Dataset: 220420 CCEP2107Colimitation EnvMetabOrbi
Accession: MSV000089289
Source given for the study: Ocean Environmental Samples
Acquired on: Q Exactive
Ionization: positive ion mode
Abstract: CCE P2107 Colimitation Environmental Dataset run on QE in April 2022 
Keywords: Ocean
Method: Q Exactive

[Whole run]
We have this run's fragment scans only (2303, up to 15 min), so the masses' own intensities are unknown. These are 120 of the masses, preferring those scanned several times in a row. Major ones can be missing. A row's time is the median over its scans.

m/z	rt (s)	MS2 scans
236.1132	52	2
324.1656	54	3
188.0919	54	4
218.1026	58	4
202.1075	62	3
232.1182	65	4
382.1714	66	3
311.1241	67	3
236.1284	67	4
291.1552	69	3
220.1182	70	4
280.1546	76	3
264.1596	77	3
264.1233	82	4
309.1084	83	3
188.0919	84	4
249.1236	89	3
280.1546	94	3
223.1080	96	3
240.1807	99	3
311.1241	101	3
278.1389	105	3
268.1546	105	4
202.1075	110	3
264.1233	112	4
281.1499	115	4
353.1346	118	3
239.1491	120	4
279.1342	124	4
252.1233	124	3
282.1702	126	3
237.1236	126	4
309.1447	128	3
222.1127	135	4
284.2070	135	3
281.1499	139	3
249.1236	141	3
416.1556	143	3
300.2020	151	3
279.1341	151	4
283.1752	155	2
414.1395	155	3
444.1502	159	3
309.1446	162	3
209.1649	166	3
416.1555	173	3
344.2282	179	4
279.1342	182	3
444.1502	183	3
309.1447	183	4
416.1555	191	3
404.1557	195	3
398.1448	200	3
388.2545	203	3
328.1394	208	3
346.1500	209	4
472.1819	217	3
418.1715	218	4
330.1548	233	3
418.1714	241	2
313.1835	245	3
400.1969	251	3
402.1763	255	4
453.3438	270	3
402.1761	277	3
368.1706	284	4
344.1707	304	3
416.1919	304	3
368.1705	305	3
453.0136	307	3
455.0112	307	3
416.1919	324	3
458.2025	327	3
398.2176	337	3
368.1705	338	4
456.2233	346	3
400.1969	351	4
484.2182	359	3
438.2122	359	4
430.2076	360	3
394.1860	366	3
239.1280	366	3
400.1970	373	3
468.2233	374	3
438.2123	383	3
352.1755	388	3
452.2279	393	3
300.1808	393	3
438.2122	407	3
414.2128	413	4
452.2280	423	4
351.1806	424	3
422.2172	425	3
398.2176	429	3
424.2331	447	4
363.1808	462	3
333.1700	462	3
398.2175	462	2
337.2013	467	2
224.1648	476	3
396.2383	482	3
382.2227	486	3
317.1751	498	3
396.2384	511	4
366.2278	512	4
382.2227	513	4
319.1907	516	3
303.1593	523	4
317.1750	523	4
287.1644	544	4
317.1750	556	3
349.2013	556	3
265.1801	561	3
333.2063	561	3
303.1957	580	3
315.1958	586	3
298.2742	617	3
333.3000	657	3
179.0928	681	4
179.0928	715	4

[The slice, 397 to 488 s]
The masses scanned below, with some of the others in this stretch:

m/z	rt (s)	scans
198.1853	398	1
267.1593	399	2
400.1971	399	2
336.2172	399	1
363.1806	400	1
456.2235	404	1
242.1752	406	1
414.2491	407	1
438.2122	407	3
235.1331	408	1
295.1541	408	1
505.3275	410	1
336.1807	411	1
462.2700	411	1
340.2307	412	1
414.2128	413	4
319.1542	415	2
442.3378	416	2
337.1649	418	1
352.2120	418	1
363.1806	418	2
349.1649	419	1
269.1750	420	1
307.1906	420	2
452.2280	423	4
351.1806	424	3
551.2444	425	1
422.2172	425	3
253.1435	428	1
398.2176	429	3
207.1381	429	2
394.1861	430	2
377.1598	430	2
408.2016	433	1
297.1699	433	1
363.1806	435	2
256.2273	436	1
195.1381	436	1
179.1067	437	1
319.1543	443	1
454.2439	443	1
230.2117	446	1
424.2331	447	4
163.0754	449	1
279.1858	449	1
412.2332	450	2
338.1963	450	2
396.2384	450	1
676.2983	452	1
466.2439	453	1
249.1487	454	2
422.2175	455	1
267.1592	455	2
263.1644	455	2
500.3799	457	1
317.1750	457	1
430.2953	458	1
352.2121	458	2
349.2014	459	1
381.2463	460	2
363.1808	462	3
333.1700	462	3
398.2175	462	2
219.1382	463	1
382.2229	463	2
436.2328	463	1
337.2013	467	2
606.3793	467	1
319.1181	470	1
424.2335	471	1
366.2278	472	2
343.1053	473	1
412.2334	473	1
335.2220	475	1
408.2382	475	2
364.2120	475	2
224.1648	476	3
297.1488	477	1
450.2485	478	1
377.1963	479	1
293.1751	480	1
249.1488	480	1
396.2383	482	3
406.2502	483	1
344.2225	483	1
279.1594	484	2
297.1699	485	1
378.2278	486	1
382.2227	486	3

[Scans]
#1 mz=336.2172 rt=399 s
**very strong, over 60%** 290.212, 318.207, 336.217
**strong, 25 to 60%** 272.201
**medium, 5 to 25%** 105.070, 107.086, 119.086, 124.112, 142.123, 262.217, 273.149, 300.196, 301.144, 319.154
Ion formula C19H30NO4+; adduct and structure open. Estimated probability 1.00.
Peaks: 105.070 = C8H9+ | 107.086 = C8H11+ | 119.086 = C9H11+ | 124.112 = C8H14N+ | 142.123 = C8H16NO+ | 262.217 = C17H28NO+ (loss of C2H2O3) | 272.201 = C18H26NO+ (loss of CH2O2 + H2O) | 273.149 = C17H21O3+ | 290.212 = C18H28NO2+ (loss of CH2O2) | 300.196 = C19H26NO2+ (loss of 2 H2O) | 318.207 = C19H28NO3+ (loss of H2O) | 336.217 = C19H30NO4+ precursor

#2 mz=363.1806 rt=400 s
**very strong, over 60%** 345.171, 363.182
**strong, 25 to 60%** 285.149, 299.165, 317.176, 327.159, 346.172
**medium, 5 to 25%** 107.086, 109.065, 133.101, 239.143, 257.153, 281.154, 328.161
C20H27O6+; most likely C20H26O6 as [M+H]+. No structure assigned. Estimated probability 0.89.
Peaks: 107.086 = C8H11+ | 109.065 = C7H9O+ | 239.143 = C17H19O+ | 257.153 = C17H21O2+ | 281.154 = C19H21O2+ | 285.149 = C18H21O3+ (loss of C2H6O3) | 299.165 = C19H23O3+ (loss of CH2O2 + H2O) | 317.176 = C19H25O4+ (loss of CH2O2) | 327.159 = C20H23O4+ (loss of 2 H2O) | 345.171 = C20H25O5+ (loss of H2O) | 363.182 = C20H27O6+ precursor

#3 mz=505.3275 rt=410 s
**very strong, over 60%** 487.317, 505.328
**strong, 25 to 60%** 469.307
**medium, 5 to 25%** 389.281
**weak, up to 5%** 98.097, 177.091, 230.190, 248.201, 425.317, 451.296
Ion formula C28H45N2O6+; adduct and structure open. Estimated probability 0.97.
Peaks: 177.091 = C11H13O2+ | 389.281 = C23H37N2O3+ | 425.317 = C27H41N2O2+ (loss of CH4O4) | 469.307 = C28H41N2O4+ (loss of 2 H2O) | 487.317 = C28H43N2O5+ (loss of H2O) | 505.328 = C28H45N2O6+ precursor

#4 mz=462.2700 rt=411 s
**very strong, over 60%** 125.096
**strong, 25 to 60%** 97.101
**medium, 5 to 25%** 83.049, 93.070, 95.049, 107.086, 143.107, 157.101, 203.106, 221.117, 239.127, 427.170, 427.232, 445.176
C22H40NO9+; most likely C22H36O9 as [M+NH4]+. No structure assigned. Estimated probability 0.97.
Peaks: 83.049 = C5H7O+ | 93.070 = C7H9+ | 95.049 = C6H7O+ | 97.101 = C7H13+ | 107.086 = C8H11+ | 125.096 = C8H13O+ | 143.107 = C8H15O2+ | 157.101 = C12H13+ | 203.106 = C13H15O2+ | 221.117 = C13H17O3+ | 427.232 = C22H35O8+ (loss of H2O + NH3)

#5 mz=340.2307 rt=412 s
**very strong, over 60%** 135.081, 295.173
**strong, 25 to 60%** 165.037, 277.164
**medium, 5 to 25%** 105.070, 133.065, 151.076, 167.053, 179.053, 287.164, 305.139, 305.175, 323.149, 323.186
Ion formula C19H34NO2S+; adduct and structure open. Estimated probability 0.91.
Peaks: 105.070 = C8H9+ | 133.065 = C9H9O+ | 135.081 = C9H11O+ | 151.076 = C9H11O2+ | 165.037 = C9H9OS+ | 167.053 = C9H11OS+ | 179.053 = C10H11OS+ | 295.173 = C17H27O2S+ (loss of C2H7N)

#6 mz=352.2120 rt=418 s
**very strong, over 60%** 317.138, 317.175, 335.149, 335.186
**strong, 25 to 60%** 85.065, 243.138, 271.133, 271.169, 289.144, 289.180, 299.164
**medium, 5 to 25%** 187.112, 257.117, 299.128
C19H30NO5+; most likely C19H26O5 as [M+NH4]+. No structure assigned. Estimated probability 0.95.
Peaks: 85.065 = C5H9O+ | 187.112 = C13H15O+ | 243.138 = C16H19O2+ | 257.117 = C16H17O3+ | 271.133 = C17H19O3+ | 271.169 = C18H23O2+ | 289.144 = C17H21O4+ | 289.180 = C18H25O3+ (loss of CH5NO2) | 299.164 = C19H23O3+ (loss of 2 H2O + NH3) | 317.175 = C19H25O4+ (loss of H2O + NH3) | 335.186 = C19H27O5+ (loss of NH3)

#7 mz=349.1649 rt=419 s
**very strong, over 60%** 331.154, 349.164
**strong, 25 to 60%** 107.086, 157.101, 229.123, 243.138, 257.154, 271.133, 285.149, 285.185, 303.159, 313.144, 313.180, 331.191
Ion formula C19H25O6+; adduct and structure open. Estimated probability 1.00.
Peaks: 107.086 = C8H11+ | 157.101 = C12H13+ | 229.123 = C15H17O2+ | 243.138 = C16H19O2+ | 257.154 = C17H21O2+ (loss of C2H4O4) | 271.133 = C17H19O3+ (loss of C2H6O3) | 285.149 = C18H21O3+ (loss of CH2O2 + H2O) | 303.159 = C18H23O4+ (loss of CH2O2) | 313.144 = C19H21O4+ (loss of 2 H2O) | 331.154 = C19H23O5+ (loss of H2O) | 349.164 = C19H25O6+ precursor

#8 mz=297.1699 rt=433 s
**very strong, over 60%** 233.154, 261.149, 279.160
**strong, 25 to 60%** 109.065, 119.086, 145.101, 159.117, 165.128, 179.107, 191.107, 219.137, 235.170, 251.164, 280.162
Ion formula C16H25O5+; adduct and structure open. Estimated probability 1.00.
Peaks: 109.065 = C7H9O+ | 119.086 = C9H11+ | 159.117 = C12H15+ | 165.128 = C11H17O+ | 179.107 = C11H15O2+ | 191.107 = C12H15O2+ | 219.137 = C14H19O2+ (loss of C2H6O3) | 233.154 = C15H21O2+ (loss of CH2O2 + H2O) | 235.170 = C15H23O2+ (loss of CH2O3) | 251.164 = C15H23O3+ (loss of CH2O2) | 261.149 = C16H21O3+ (loss of 2 H2O) | 279.160 = C16H23O4+ (loss of H2O)

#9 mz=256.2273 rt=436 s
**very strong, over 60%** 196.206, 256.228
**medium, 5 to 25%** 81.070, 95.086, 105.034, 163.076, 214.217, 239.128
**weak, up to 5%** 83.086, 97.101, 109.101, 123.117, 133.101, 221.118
Best ion formula, uncertain: C15H30NO2+. Estimated probability 0.79.
Peaks: 81.070 = C6H9+ | 83.086 = C6H11+ | 95.086 = C7H11+ | 97.101 = C7H13+ | 109.101 = C8H13+ | 123.117 = C9H15+ | 196.206 = C13H26N+ (loss of C2H4O2) | 214.217 = C13H28NO+ (loss of C2H2O) | 256.228 = C15H30NO2+ precursor

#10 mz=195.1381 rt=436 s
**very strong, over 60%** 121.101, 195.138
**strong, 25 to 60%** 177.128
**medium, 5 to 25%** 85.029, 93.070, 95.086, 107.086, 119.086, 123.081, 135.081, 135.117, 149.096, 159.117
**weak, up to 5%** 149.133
Ion formula C12H19O2+; adduct and structure open. Estimated probability 1.00.
Peaks: 85.029 = C4H5O2+ | 93.070 = C7H9+ | 95.086 = C7H11+ | 107.086 = C8H11+ (loss of C4H8O2) | 119.086 = C9H11+ (loss of C3H8O2) | 123.081 = C8H11O+ (loss of C4H8O) | 135.081 = C9H11O+ (loss of C3H8O) | 135.117 = C10H15+ (loss of C2H4O2) | 149.096 = C10H13O+ (loss of C2H6O) | 149.133 = C11H17+ (loss of CH2O2) | 159.117 = C12H15+ (loss of 2 H2O) | 177.128 = C12H17O+ (loss of H2O) | 195.138 = C12H19O2+ precursor

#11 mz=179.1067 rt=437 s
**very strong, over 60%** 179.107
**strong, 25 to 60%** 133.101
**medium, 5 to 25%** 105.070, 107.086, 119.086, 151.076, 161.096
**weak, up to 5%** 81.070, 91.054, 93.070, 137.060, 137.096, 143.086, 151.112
C11H15O2+; most likely C11H14O2 as [M+H]+. No structure assigned. Estimated probability 0.77.
Peaks: 81.070 = C6H9+ (loss of C5H6O2) | 91.054 = C7H7+ (loss of C4H8O2) | 93.070 = C7H9+ (loss of C4H6O2) | 105.070 = C8H9+ (loss of C3H6O2) | 107.086 = C8H11+ (loss of C3H4O2) | 119.086 = C9H11+ (loss of C2H4O2) | 137.060 = C8H9O2+ (loss of C3H6) | 137.096 = C9H13O+ (loss of C2H2O) | 143.086 = C11H11+ (loss of 2 H2O) | 151.076 = C9H11O2+ (loss of C2H4) | 151.112 = C10H15O+ (loss of CO) | 161.096 = C11H13O+ (loss of H2O) | 179.107 = C11H15O2+ precursor
Structure candidates, most likely first: Loliolide, CC1(C)CC(O)CC2(C)OC(=O)C=C12 as [M+H-H2O]+, p=0.19 | 4a,7-dimethyl-6,8a-dihydro-5H-chromen-2-one, CC1=CC2OC(=O)C=CC2(C)CC1 as [M+H]+, p=0.04 | none of these, p=0.77

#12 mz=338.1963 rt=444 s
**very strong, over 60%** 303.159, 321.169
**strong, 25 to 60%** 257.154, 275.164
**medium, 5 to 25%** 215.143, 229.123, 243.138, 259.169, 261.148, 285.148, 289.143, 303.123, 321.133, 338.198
C18H28NO5+; most likely C18H24O5 as [M+NH4]+. No structure assigned. Estimated probability 0.98.
Peaks: 215.143 = C15H19O+ | 229.123 = C15H17O2+ | 243.138 = C16H19O2+ | 257.154 = C17H21O2+ | 259.169 = C17H23O2+ (loss of CH5NO3) | 261.148 = C16H21O3+ (loss of C2H7NO2) | 275.164 = C17H23O3+ (loss of CH5NO2) | 285.148 = C18H21O3+ (loss of 2 H2O + NH3) | 289.143 = C17H21O4+ | 303.159 = C18H23O4+ (loss of H2O + NH3) | 321.169 = C18H25O5+ (loss of NH3) | 338.198 = C18H28NO5+ precursor

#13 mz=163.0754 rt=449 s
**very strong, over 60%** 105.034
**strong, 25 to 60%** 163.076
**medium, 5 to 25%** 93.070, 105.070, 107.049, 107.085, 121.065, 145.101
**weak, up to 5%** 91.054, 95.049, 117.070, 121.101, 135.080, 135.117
Ion formula C10H11O2+; adduct and structure open. Estimated probability 1.00.
Peaks: 91.054 = C7H7+ (loss of C3H4O2) | 93.070 = C7H9+ (loss of C3H2O2) | 105.034 = C7H5O+ (loss of C3H6O) | 105.070 = C8H9+ (loss of C2H2O2) | 107.049 = C7H7O+ (loss of C3H4O) | 107.085 = C8H11+ (loss of C2O2) | 117.070 = C9H9+ (loss of CH2O2) | 121.065 = C8H9O+ (loss of C2H2O) | 135.080 = C9H11O+ (loss of CO) | 163.076 = C10H11O2+ precursor

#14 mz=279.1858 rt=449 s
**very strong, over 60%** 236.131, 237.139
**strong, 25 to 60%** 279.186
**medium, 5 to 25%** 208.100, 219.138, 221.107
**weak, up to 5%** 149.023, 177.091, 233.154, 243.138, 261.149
C19H23N2+; most likely C19H22N2 as [M+H]+. No structure assigned. Estimated probability 0.89.
Peaks: 208.100 = C14H12N2+• | 221.107 = C15H13N2+ (loss of C4H10) | 236.131 = C16H16N2+• | 237.139 = C16H17N2+ (loss of C3H6) | 279.186 = C19H23N2+ precursor
Structure candidates for C19H22N2 [M+H]+, most likely first: CCN(c1ccc(-c2cc3ccccc3[nH]2)cc1)C(C)C (in silico), p=0.10 | none of these, p=0.90

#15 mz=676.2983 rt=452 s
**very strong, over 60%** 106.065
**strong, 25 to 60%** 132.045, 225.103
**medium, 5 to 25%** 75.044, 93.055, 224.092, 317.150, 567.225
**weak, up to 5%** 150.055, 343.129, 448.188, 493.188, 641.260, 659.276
C35H42N5O9+; most likely C35H38N4O9 as [M+NH4]+. No structure assigned. Estimated probability 0.94. Class: Benzene and substituted derivatives.
Peaks: 75.044 = C3H7O2+ | 93.055 = C3H9O3+ | 106.065 = C7H8N+ | 132.045 = C8H6NO+ | 150.055 = C8H8NO2+ | 224.092 = C11H14NO4+ | 225.103 = C14H13N2O+ | 317.150 = C17H21N2O4+ | 567.225 = C32H31N4O6+
Structure candidates for C35H38N4O9 [M+NH4]+, most likely first: O=C(Nc1ccc(Cc2ccc(NC(=O)OCC(O)CO)cc2)cc1)Nc1ccc(Cc2ccc(NC(=O)OCC(O)CO)cc2)cc1 (in silico), p=0.20 | none of these, p=0.80

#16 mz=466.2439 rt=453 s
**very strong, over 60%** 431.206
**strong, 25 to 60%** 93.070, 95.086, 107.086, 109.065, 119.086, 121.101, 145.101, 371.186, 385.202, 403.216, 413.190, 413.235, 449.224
C24H36NO8+; most likely C24H32O8 as [M+NH4]+. No structure assigned. Estimated probability 0.95.
Peaks: 93.070 = C7H9+ | 95.086 = C7H11+ | 107.086 = C8H11+ | 109.065 = C7H9O+ | 119.086 = C9H11+ | 371.186 = C22H27O5+ | 385.202 = C23H29O5+ | 431.206 = C24H31O7+ (loss of H2O + NH3)

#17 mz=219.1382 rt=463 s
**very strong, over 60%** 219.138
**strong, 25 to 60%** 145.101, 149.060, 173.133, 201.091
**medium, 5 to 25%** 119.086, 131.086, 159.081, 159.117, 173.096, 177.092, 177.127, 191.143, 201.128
Ion formula C14H19O2+; adduct and structure open. Estimated probability 1.00.
Peaks: 119.086 = C9H11+ | 131.086 = C10H11+ (loss of C4H8O2) | 149.060 = C9H9O2+ (loss of C5H10) | 159.081 = C11H11O+ (loss of C3H8O) | 159.117 = C12H15+ (loss of C2H4O2) | 173.096 = C12H13O+ (loss of C2H6O) | 173.133 = C13H17+ (loss of CH2O2) | 177.092 = C11H13O2+ (loss of C3H6) | 177.127 = C12H17O+ (loss of C2H2O) | 191.143 = C13H19O+ (loss of CO) | 201.128 = C14H17O+ (loss of H2O) | 219.138 = C14H19O2+ precursor

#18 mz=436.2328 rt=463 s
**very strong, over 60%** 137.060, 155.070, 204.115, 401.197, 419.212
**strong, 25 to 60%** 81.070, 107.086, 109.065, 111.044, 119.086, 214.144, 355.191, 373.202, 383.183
Ion formula C23H34NO7+; adduct and structure open. Estimated probability 0.99.
Peaks: 81.070 = C6H9+ | 107.086 = C8H11+ | 109.065 = C7H9O+ | 111.044 = C6H7O2+ | 119.086 = C9H11+ | 137.060 = C8H9O2+ | 155.070 = C8H11O3+ | 204.115 = C13H16O2+• | 214.144 = C11H20NO3+ | 355.191 = C22H27O4+ | 373.202 = C22H29O5+ (loss of CH5NO2) | 401.197 = C23H29O6+ (loss of H2O + NH3)

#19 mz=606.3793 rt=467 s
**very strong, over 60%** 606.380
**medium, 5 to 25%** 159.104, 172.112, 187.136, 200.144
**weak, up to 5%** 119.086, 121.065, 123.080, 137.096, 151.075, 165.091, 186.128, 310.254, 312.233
Ranked ion formulas (unconfirmed): C37H52NO6+, score 0.71. Assuming C37H52NO6+: assigned product ions: 312.233 C21H30NO+, 310.254 C22H32N+, 200.144 C14H18N+, 186.128 C13H16N+, 172.112 C12H14N+, 165.091 C10H13O2+, 151.075 C9H11O2+, 137.096 C9H13O+, 123.080 C8H11O+, 121.065 C8H9O+, 119.086 C9H11+. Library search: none.

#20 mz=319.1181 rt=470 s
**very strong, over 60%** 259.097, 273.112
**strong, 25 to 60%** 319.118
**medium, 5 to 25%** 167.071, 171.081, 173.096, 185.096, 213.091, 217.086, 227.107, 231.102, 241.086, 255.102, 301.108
C17H19O6+; most likely C17H18O6 as [M+H]+. No structure assigned. Estimated probability 0.85.
Peaks: 167.071 = C9H11O3+ | 171.081 = C12H11O+ | 173.096 = C12H13O+ | 185.096 = C13H13O+ | 213.091 = C14H13O2+ | 217.086 = C13H13O3+ | 227.107 = C15H15O2+ (loss of C2H4O4) | 231.102 = C14H15O3+ (loss of C3H4O3) | 241.086 = C15H13O3+ (loss of C2H6O3) | 255.102 = C16H15O3+ (loss of CH2O2 + H2O) | 259.097 = C15H15O4+ (loss of C2H4O2) | 273.112 = C16H17O4+ (loss of CH2O2) | 301.108 = C17H17O5+ (loss of H2O) | 319.118 = C17H19O6+ precursor

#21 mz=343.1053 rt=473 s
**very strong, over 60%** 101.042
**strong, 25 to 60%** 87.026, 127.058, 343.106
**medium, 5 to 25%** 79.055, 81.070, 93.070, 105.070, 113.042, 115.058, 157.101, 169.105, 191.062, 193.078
By mass alone: 157.101 C12H13+, 105.070 C8H9+, 93.070 C7H9+, 81.070 C6H9+, 79.055 C6H7+. Ranked ion formulas (unconfirmed): C12H23O9S+, score 0.32. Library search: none.

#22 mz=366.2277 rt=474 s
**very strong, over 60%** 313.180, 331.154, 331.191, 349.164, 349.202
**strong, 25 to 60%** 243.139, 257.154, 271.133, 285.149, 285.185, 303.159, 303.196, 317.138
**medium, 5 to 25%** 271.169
C20H32NO5+; most likely C20H28O5 as [M+NH4]+. No structure assigned. Estimated probability 0.99.
Peaks: 257.154 = C17H21O2+ | 271.133 = C17H19O3+ | 271.169 = C18H23O2+ | 285.149 = C18H21O3+ | 285.185 = C19H25O2+ | 303.159 = C18H23O4+ | 303.196 = C19H27O3+ (loss of CH5NO2) | 313.180 = C20H25O3+ (loss of 2 H2O + NH3) | 331.191 = C20H27O4+ (loss of H2O + NH3) | 349.202 = C20H29O5+ (loss of NH3)

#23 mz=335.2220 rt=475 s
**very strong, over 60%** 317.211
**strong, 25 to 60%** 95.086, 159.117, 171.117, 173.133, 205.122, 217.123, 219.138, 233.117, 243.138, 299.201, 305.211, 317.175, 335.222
Ion formula C20H31O4+; adduct and structure open. Estimated probability 1.00.
Peaks: 95.086 = C7H11+ | 159.117 = C12H15+ | 171.117 = C13H15+ | 173.133 = C13H17+ | 205.122 = C13H17O2+ | 217.123 = C14H17O2+ | 219.138 = C14H19O2+ | 233.117 = C14H17O3+ | 299.201 = C20H27O2+ (loss of 2 H2O) | 305.211 = C19H29O3+ (loss of CH2O) | 317.211 = C20H29O3+ (loss of H2O) | 335.222 = C20H31O4+ precursor

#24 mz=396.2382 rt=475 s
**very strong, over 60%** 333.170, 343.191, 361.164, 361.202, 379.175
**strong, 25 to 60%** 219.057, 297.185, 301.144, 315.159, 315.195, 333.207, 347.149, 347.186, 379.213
C21H34NO6+; most likely C21H30O6 as [M+NH4]+. No structure assigned. Estimated probability 0.98.
Peaks: 297.185 = C20H25O2+ | 301.144 = C18H21O4+ | 315.159 = C19H23O4+ | 315.195 = C20H27O3+ | 333.170 = C19H25O5+ | 333.207 = C20H29O4+ (loss of CH5NO2) | 343.191 = C21H27O4+ (loss of 2 H2O + NH3) | 347.186 = C20H27O5+ | 361.202 = C21H29O5+ (loss of H2O + NH3) | 379.213 = C21H31O6+ (loss of NH3)

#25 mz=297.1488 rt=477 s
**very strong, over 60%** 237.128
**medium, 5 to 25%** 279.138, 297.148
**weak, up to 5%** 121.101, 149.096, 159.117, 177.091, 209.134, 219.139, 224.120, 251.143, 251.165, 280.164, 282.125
Ion formula C19H21O3+; adduct and structure open. Estimated probability 1.00.
Peaks: 237.128 = C17H17O+ (loss of C2H4O2) | 279.138 = C19H19O2+ (loss of H2O) | 297.148 = C19H21O3+ precursor

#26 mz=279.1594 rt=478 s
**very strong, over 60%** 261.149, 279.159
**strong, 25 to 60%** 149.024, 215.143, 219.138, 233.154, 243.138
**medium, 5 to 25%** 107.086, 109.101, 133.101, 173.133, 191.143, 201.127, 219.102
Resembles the [M+H]+ spectrum of parthenolide (C=C1C(=O)OC2C1CCC(C)=CCCC1(C)OC21, m/z 249.1485); the precursor differs by +CH2O. 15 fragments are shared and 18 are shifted. Likely C16H22O4, observed as [M+H]+. The link is tentative.
Peaks: 107.086 = C8H11+ | 109.101 = C8H13+ | 191.143 = C13H19O+ (loss of C3H4O3) | 201.127 = C14H17O+ (loss of C2H6O3) | 215.143 = C15H19O+ (loss of CH2O2 + H2O) | 219.102 = C13H15O3+ (loss of C3H8O) | 219.138 = C14H19O2+ (loss of C2H4O2) | 233.154 = C15H21O2+ (loss of CH2O2) | 243.138 = C16H19O2+ (loss of 2 H2O) | 261.149 = C16H21O3+ (loss of H2O) | 279.159 = C16H23O4+ precursor

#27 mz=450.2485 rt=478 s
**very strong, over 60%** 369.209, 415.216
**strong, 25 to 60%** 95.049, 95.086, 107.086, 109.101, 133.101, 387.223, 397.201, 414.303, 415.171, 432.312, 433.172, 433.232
Best ion formula, uncertain: C24H36NO7+. Another ion of the same compound would help confirm this. Estimated probability 0.76.
Peaks: 95.049 = C6H7O+ | 95.086 = C7H11+ | 107.086 = C8H11+ | 109.101 = C8H13+ | 397.201 = C24H29O5+ (loss of 2 H2O + NH3)

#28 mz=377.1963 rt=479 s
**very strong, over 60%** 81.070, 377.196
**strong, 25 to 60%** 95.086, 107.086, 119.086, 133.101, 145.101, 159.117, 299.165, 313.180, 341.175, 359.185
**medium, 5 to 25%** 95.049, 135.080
Ion formula C21H29O6+; adduct and structure open. Estimated probability 1.00.
Peaks: 81.070 = C6H9+ | 95.049 = C6H7O+ | 95.086 = C7H11+ | 107.086 = C8H11+ | 119.086 = C9H11+ | 135.080 = C9H11O+ | 159.117 = C12H15+ | 299.165 = C19H23O3+ (loss of C2H6O3) | 313.180 = C20H25O3+ (loss of CH2O2 + H2O) | 341.175 = C21H25O4+ (loss of 2 H2O) | 359.185 = C21H27O5+ (loss of H2O) | 377.196 = C21H29O6+ precursor

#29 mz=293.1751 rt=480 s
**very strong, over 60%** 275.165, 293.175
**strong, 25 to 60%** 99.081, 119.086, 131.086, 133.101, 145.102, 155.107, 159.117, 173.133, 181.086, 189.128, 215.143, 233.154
Ion formula C17H25O4+; adduct and structure open. Estimated probability 0.99.
Peaks: 99.081 = C6H11O+ | 119.086 = C9H11+ | 131.086 = C10H11+ | 155.107 = C9H15O2+ | 159.117 = C12H15+ | 173.133 = C13H17+ | 181.086 = C10H13O3+ | 189.128 = C13H17O+ | 215.143 = C15H19O+ (loss of C2H6O3) | 233.154 = C15H21O2+ (loss of C2H4O2) | 275.165 = C17H23O3+ (loss of H2O) | 293.175 = C17H25O4+ precursor

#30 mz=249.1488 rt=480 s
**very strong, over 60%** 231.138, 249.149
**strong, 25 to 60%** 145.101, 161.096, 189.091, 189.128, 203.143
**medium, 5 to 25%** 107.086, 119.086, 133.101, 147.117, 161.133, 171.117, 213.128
C15H21O3+; most likely C15H20O3 as [M+H]+. No structure assigned. Estimated probability 0.94. Class: Prenol lipids.
Peaks: 107.086 = C8H11+ | 119.086 = C9H11+ | 147.117 = C11H15+ | 161.096 = C11H13O+ (loss of C4H8O2) | 161.133 = C12H17+ (loss of C3H4O3) | 171.117 = C13H15+ (loss of C2H6O3) | 189.091 = C12H13O2+ (loss of C3H8O) | 189.128 = C13H17O+ (loss of C2H4O2) | 203.143 = C14H19O+ (loss of CH2O2) | 213.128 = C15H17O+ (loss of 2 H2O) | 231.138 = C15H19O2+ (loss of H2O) | 249.149 = C15H21O3+ precursor

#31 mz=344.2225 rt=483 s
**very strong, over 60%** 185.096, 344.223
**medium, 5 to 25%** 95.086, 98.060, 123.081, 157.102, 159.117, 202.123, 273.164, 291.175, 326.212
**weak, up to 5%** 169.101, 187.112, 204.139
Ion formula C21H30NO3+; adduct and structure open. Estimated probability 1.00.
Peaks: 95.086 = C7H11+ | 98.060 = C5H8NO+ | 123.081 = C8H11O+ | 157.102 = C12H13+ | 159.117 = C12H15+ | 185.096 = C13H13O+ | 187.112 = C13H15O+ | 202.123 = C13H16NO+ | 204.139 = C13H18NO+ | 273.164 = C21H21+ | 291.175 = C21H23O+ (loss of 2 H2O + NH3) | 326.212 = C21H28NO2+ (loss of H2O) | 344.223 = C21H30NO3+ precursor

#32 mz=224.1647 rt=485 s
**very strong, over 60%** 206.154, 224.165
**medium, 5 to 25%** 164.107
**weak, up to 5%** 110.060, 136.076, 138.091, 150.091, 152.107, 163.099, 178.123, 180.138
C13H22NO2+; most likely C13H21NO2 as [M+H]+. No structure assigned. Estimated probability 0.85.
Peaks: 138.091 = C8H12NO+ (loss of C5H10O) | 152.107 = C9H14NO+ (loss of C4H8O) | 164.107 = C10H14NO+ (loss of C3H8O) | 178.123 = C11H16NO+ (loss of C2H6O) | 206.154 = C13H20NO+ (loss of H2O) | 224.165 = C13H22NO2+ precursor

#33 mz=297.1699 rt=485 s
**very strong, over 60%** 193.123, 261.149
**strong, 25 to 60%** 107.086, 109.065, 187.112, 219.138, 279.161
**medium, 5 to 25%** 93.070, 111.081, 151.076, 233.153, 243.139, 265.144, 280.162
Ion formula C16H25O5+; adduct and structure open. Estimated probability 1.00.
Peaks: 93.070 = C7H9+ | 107.086 = C8H11+ | 109.065 = C7H9O+ | 111.081 = C7H11O+ | 151.076 = C9H11O2+ | 187.112 = C13H15O+ | 193.123 = C12H17O2+ | 219.138 = C14H19O2+ (loss of C2H6O3) | 233.153 = C15H21O2+ (loss of CH2O2 + H2O) | 243.139 = C16H19O2+ (loss of 3 H2O) | 261.149 = C16H21O3+ (loss of 2 H2O) | 265.144 = C15H21O4+ (loss of CH4O)

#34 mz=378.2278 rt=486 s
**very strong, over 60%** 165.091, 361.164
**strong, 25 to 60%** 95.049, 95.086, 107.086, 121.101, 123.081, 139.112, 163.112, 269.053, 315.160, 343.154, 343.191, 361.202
C21H32NO5+; most likely C21H28O5 as [M+NH4]+. No structure assigned. Estimated probability 0.96.
Peaks: 95.049 = C6H7O+ | 95.086 = C7H11+ | 107.086 = C8H11+ | 123.081 = C8H11O+ | 139.112 = C9H15O+ | 163.112 = C11H15O+ | 165.091 = C10H13O2+ | 315.160 = C19H23O4+ | 343.191 = C21H27O4+ (loss of H2O + NH3) | 361.202 = C21H29O5+ (loss of NH3)

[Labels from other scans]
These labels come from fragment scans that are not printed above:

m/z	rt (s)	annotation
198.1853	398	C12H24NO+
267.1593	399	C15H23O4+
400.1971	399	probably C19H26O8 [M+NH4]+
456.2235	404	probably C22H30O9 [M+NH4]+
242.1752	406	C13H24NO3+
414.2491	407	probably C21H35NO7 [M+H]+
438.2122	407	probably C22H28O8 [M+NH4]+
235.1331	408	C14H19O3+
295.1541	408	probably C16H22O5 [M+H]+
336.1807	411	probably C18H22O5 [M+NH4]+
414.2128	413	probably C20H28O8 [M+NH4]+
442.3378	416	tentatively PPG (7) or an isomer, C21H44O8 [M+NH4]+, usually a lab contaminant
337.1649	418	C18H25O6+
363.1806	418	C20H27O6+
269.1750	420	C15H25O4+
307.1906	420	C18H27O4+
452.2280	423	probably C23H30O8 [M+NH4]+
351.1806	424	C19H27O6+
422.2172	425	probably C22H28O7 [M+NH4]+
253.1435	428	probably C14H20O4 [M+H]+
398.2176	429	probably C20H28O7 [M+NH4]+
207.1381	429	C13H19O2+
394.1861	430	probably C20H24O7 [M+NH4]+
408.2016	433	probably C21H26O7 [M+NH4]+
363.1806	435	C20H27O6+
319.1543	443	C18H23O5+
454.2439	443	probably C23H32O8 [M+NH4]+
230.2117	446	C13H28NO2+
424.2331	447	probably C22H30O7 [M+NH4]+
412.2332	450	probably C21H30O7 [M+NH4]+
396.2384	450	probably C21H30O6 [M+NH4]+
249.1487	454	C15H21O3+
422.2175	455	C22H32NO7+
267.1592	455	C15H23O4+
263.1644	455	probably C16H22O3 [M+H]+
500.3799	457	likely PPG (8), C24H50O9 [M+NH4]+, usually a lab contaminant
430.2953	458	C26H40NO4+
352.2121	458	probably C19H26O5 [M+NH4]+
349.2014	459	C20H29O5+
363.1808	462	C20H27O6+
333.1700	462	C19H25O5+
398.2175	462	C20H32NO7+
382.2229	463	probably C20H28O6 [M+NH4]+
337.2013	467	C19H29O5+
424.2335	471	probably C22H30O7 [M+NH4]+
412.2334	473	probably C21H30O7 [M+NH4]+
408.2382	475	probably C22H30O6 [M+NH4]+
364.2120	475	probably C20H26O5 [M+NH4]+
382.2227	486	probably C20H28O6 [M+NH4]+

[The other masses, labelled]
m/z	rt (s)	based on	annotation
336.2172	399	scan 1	C19H30NO4+
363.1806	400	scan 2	probably C20H26O6 [M+H]+
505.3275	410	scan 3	C28H45N2O6+
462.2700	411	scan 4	probably C22H36O9 [M+NH4]+
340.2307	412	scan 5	C19H34NO2S+
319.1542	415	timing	probably [M+H]+ of the molecule that gives 336.1807 (C18H22O5)
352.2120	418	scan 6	probably C19H26O5 [M+NH4]+
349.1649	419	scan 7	C19H25O6+
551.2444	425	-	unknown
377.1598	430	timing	probably [M+H]+ of the molecule that gives 394.1861 (C20H24O7)
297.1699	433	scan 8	C16H25O5+
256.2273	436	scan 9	tentatively C15H30NO2+
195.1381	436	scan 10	C12H19O2+
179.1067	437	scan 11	probably C11H14O2 [M+H]+
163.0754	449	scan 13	C10H11O2+
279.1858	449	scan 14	probably C19H22N2 [M+H]+
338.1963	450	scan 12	probably C18H24O5 [M+NH4]+
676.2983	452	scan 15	probably C35H38N4O9 [M+NH4]+
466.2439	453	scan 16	probably C24H32O8 [M+NH4]+
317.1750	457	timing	probably [M+H-H2O]+ of the molecule that gives 352.2121 (C19H26O5)
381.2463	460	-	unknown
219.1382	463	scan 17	C14H19O2+
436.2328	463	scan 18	C23H34NO7+
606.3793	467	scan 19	unknown
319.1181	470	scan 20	probably C17H18O6 [M+H]+
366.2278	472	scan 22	probably C20H28O5 [M+NH4]+
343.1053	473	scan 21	unknown
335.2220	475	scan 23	C20H31O4+
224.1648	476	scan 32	probably C13H21NO2 [M+H]+
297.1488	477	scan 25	C19H21O3+
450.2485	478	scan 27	tentatively C24H36NO7+
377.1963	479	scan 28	C21H29O6+
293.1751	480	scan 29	C17H25O4+
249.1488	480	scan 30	probably C15H20O3 [M+H]+
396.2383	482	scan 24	probably C21H30O6 [M+NH4]+
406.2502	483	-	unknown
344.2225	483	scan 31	C21H30NO3+
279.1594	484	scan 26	probably C16H22O4 [M+H]+
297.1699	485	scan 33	C16H25O5+
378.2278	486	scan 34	probably C21H28O5 [M+NH4]+

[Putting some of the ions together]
- At 411 s, 2 masses probably come from one molecule, C18H22O5: 336.1807 [M+NH4]+ and 319.1542 [M+H]+.
- At 430 s, 2 masses probably come from one molecule, C20H24O7: 394.1861 [M+NH4]+ and 377.1598 [M+H]+.
- At 458 s, 2 masses probably come from one molecule, C19H26O5: 352.2121 [M+NH4]+ and 317.1750 [M+H-H2O]+.